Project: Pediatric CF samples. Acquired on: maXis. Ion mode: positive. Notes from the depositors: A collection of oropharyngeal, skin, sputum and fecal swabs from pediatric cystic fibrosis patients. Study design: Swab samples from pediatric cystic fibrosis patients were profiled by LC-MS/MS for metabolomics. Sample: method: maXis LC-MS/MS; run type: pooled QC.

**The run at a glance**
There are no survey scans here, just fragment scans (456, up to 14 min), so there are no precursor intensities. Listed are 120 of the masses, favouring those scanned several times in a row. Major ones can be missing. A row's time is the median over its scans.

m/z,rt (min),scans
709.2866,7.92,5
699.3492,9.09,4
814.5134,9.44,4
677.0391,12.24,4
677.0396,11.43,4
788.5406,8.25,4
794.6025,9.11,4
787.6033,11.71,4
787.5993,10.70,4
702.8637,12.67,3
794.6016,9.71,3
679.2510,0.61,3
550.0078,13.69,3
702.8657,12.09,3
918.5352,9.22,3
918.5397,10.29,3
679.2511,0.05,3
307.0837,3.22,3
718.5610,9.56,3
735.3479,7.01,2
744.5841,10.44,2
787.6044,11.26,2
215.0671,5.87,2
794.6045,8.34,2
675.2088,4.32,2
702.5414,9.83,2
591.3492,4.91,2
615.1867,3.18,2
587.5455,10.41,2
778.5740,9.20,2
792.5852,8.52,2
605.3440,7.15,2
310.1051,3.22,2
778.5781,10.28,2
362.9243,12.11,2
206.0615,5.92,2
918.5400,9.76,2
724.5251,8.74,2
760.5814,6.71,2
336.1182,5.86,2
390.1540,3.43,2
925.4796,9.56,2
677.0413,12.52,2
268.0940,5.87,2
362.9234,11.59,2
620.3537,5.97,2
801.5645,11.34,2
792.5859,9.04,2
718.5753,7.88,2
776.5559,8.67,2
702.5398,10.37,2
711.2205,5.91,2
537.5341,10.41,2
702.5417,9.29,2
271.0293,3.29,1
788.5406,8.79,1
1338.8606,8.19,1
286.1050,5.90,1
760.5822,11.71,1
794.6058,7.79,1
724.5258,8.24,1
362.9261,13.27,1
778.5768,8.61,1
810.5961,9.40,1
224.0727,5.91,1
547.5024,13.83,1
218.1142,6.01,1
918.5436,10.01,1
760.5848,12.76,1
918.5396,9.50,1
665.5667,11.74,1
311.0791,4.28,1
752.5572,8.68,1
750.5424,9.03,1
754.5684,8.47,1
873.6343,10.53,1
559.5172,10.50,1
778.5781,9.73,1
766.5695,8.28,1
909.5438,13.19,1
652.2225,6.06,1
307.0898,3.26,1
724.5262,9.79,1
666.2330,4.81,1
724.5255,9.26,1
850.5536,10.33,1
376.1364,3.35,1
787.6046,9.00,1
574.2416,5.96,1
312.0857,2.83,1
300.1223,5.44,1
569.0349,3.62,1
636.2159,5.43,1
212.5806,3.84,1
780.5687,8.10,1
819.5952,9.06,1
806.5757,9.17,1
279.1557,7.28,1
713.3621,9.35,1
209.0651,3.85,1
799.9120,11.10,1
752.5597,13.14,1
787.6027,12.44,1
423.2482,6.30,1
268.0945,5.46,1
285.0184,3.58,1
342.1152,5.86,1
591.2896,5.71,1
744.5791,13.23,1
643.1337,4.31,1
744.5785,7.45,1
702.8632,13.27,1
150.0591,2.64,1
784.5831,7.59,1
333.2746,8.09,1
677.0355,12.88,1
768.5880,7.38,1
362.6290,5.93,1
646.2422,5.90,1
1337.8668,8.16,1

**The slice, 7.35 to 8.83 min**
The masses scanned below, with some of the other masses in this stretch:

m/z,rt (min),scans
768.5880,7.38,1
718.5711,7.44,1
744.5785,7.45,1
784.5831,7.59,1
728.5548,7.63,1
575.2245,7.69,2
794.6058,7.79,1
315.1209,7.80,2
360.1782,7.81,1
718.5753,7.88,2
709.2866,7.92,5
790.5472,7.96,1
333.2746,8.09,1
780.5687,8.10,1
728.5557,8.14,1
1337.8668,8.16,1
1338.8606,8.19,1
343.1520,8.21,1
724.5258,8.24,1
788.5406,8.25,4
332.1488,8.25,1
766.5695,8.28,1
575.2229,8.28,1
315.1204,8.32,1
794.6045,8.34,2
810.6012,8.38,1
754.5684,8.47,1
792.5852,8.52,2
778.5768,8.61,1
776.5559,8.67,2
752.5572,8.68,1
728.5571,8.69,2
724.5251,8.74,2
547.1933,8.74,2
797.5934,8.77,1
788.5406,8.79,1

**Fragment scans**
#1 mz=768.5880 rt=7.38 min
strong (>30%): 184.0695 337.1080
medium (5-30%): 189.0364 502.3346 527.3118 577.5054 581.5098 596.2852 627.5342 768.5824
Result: Best ion formula, uncertain: C44H83NO7P+.

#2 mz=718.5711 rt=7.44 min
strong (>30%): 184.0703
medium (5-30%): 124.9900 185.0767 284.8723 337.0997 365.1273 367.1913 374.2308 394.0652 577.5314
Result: Best ion formula, uncertain: C40H81NO7P+.

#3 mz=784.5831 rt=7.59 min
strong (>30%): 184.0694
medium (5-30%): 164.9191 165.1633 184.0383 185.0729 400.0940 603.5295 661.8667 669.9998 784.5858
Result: The ion is C44H83NO8P+.

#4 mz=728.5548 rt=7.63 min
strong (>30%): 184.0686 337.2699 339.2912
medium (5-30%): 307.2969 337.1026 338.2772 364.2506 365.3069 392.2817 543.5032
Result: Unknown.

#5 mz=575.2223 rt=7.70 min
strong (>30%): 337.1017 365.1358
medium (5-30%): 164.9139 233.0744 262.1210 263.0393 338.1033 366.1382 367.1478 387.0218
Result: Best ion formula, uncertain: C31H36NaO9+. A better scan would help confirm this.

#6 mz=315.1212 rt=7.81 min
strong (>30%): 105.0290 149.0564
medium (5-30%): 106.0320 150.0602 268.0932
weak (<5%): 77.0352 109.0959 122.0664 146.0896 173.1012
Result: The ion is C18H19O5+. A better scan would help confirm this. Some main peaks are unassigned, so the spectrum may be mixed.

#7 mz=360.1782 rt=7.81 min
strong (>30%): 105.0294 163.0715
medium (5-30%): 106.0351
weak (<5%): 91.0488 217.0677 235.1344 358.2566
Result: Best ion formula, uncertain: C20H26NO5+. Another ion of the same compound would help confirm this. Some main peaks are unassigned, so the spectrum may be mixed.

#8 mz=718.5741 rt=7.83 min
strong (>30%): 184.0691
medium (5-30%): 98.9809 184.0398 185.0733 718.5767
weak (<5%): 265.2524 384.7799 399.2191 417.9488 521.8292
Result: The ion is C40H81NO7P+.

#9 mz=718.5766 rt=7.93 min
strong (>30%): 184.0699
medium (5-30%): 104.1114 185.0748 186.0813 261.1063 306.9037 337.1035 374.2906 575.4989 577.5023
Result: The ion is C40H81NO7P+. A better scan would help confirm this.

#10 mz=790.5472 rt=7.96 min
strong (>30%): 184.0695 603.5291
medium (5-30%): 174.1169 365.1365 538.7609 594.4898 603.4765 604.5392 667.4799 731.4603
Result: No confident match or formula.

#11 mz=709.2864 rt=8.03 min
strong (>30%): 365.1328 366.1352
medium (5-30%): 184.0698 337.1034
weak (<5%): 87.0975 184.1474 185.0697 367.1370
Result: Unassigned.

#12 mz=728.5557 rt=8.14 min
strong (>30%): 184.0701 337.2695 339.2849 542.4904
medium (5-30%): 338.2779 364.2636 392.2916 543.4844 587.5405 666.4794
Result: The ion is C41H79NO7P+.

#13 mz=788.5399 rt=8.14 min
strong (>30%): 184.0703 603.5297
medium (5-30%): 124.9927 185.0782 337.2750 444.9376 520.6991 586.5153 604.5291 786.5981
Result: The ion is C42H79NO10P+.

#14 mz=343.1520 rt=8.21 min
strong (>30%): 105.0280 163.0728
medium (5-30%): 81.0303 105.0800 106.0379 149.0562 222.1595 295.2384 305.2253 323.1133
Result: The ion is C20H23O5+. A better scan would help confirm this. Some main peaks are unassigned, so the spectrum may be mixed.

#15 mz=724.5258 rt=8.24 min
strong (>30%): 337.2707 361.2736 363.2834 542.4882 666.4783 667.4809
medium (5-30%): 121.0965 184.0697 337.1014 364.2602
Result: The ion is C41H75NO7P+. A better scan would help confirm this.

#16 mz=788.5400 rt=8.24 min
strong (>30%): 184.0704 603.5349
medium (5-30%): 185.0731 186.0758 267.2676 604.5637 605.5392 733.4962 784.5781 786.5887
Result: The ion is C42H79NO10P+.

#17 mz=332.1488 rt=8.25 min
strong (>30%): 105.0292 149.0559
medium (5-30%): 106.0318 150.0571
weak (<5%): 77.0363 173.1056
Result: Best ion formula, uncertain: C18H22NO5+. Another ion of the same compound would help confirm this. Some main peaks are unassigned, so the spectrum may be mixed.

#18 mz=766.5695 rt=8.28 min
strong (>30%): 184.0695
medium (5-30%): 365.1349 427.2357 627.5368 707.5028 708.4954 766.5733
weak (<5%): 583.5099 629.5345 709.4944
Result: Best ion formula, uncertain: C44H81NO7P+.

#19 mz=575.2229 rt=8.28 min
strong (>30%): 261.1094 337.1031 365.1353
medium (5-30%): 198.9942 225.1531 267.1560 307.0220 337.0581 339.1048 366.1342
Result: C31H36NaO9+; most likely C31H36O9 as [M+Na]+. No structure assigned. A better scan would help confirm this. (p = 0.73).
Annotated peaks:
261.1094 = C13H18NaO4+
267.1560 = C13H24NaO4+

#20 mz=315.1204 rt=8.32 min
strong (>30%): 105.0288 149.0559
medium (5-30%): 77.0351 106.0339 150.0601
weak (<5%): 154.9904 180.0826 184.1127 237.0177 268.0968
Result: The ion is C18H19O5+. A better scan would help confirm this. Some main peaks are unassigned, so the spectrum may be mixed.

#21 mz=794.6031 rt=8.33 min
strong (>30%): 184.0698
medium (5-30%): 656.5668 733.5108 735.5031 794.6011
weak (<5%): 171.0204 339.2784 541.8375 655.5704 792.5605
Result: Best ion formula, uncertain: C46H85NO7P+.

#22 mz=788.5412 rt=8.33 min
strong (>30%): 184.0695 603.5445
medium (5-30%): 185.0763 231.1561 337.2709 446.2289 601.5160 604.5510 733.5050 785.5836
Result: The ion is C42H79NO10P+.

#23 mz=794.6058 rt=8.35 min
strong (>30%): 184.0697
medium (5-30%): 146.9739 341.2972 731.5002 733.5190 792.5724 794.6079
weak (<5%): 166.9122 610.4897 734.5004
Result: Best ion formula, uncertain: C46H85NO7P+. A better scan would help confirm this.

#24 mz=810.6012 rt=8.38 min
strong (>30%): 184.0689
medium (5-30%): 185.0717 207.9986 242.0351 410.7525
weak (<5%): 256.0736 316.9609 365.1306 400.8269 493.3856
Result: Best ion formula, uncertain: C46H85NO8P+.

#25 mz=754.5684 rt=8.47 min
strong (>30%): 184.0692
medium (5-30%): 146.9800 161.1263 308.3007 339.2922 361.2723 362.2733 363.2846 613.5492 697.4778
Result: Precursor loses C2H8NO4P to 613.5492.

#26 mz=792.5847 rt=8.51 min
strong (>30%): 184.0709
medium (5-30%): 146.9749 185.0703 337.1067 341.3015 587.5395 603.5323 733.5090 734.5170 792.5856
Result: Best ion formula, uncertain: C46H83NO7P+.

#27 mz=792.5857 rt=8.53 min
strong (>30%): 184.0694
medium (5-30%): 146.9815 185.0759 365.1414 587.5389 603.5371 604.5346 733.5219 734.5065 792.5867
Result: Best ion formula, uncertain: C46H83NO7P+.

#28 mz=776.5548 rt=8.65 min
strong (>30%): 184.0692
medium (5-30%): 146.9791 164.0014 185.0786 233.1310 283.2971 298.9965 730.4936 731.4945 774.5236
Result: Best ion formula, uncertain: C45H79NO7P+.

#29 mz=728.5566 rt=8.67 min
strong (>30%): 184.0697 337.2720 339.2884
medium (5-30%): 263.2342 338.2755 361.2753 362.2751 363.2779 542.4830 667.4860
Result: The ion is C41H79NO7P+. (p = 0.99).
Annotated peaks:
337.2720 = C21H37O3+
339.2884 = C21H39O3+
361.2753 = C26H35N+•

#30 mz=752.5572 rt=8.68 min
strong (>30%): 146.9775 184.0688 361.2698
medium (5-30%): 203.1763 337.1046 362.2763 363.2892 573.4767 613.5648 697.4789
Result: No confident match or formula.

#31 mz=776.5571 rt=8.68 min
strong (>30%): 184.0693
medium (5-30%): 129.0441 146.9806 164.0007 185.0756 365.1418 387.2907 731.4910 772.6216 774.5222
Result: Best ion formula, uncertain: C45H79NO7P+.

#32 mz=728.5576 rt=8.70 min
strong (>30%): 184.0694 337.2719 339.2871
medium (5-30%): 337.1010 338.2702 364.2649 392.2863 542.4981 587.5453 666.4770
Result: Best ion formula, uncertain: C41H79NO7P+.

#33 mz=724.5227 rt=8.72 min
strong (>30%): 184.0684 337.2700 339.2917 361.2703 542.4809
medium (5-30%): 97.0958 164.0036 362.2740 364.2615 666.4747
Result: Best ion formula, uncertain: C39H76NNaO7P+. (p = 0.74).
Annotated peaks:
337.2700 = C19H38NaO3+
339.2917 = C24H37N+•
361.2703 = C21H38NaO3+

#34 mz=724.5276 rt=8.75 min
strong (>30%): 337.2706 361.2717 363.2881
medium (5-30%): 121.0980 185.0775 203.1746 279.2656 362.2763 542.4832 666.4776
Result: Best ion formula, uncertain: C41H75NO7P+. A better scan would help confirm this.

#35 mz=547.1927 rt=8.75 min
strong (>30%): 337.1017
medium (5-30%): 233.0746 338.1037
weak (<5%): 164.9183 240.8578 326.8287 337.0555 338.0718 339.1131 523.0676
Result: Candidate ion formulas, none certain: C23H35N2O11S+ 0.11.

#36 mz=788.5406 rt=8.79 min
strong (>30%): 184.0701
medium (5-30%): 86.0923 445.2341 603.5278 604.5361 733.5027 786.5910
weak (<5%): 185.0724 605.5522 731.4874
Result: Best ion formula, uncertain: C42H79NO10P+. This spectrum alone may not be enough to confirm it.

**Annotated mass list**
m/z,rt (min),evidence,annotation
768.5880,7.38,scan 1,tentatively C44H83NO7P+
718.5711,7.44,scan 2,tentatively C40H81NO7P+
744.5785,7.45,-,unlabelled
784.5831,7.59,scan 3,probably C44H83NO8P+
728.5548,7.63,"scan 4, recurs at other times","unlabelled (perhaps background, or a peak's tail)"
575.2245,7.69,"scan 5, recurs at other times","tentatively C31H36NaO9+ (perhaps background, or a peak's tail)"
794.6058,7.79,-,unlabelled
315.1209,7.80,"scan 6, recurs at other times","probably C18H19O5+ (the spectrum may be mixed) (perhaps background, or a peak's tail)"
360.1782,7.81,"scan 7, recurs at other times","tentatively C20H26NO5+ (the spectrum may be mixed) (perhaps background, or a peak's tail)"
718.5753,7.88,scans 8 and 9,probably C40H81NO7P+
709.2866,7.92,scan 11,unlabelled
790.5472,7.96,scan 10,unlabelled
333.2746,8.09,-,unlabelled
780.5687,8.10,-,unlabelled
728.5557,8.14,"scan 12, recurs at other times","probably C41H79NO7P+ (perhaps background, or a peak's tail)"
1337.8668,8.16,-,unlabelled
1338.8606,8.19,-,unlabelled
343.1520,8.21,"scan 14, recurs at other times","probably C20H23O5+ (the spectrum may be mixed) (perhaps background, or a peak's tail)"
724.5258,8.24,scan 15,probably C41H75NO7P+
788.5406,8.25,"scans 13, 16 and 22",probably C42H79NO10P+
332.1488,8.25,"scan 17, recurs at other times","tentatively C18H22NO5+ (the spectrum may be mixed) (perhaps background, or a peak's tail)"
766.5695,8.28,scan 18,tentatively C44H81NO7P+
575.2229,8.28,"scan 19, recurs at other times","probably C31H36O9 [M+Na]+ (perhaps background, or a peak's tail)"
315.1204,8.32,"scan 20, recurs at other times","probably C18H19O5+ (the spectrum may be mixed) (perhaps background, or a peak's tail)"
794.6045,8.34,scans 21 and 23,tentatively C46H85NO7P+
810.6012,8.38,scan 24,tentatively C46H85NO8P+
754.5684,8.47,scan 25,unlabelled
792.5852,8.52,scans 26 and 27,tentatively C46H83NO7P+
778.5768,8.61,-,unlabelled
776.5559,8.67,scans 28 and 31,tentatively C45H79NO7P+
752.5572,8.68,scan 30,unlabelled
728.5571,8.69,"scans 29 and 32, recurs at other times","C41H79NO7P+ (perhaps background, or a peak's tail)"
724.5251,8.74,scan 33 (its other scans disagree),tentatively C39H76NNaO7P+
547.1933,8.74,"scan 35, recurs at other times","unlabelled (perhaps background, or a peak's tail)"
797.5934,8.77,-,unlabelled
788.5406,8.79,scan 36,tentatively C42H79NO10P+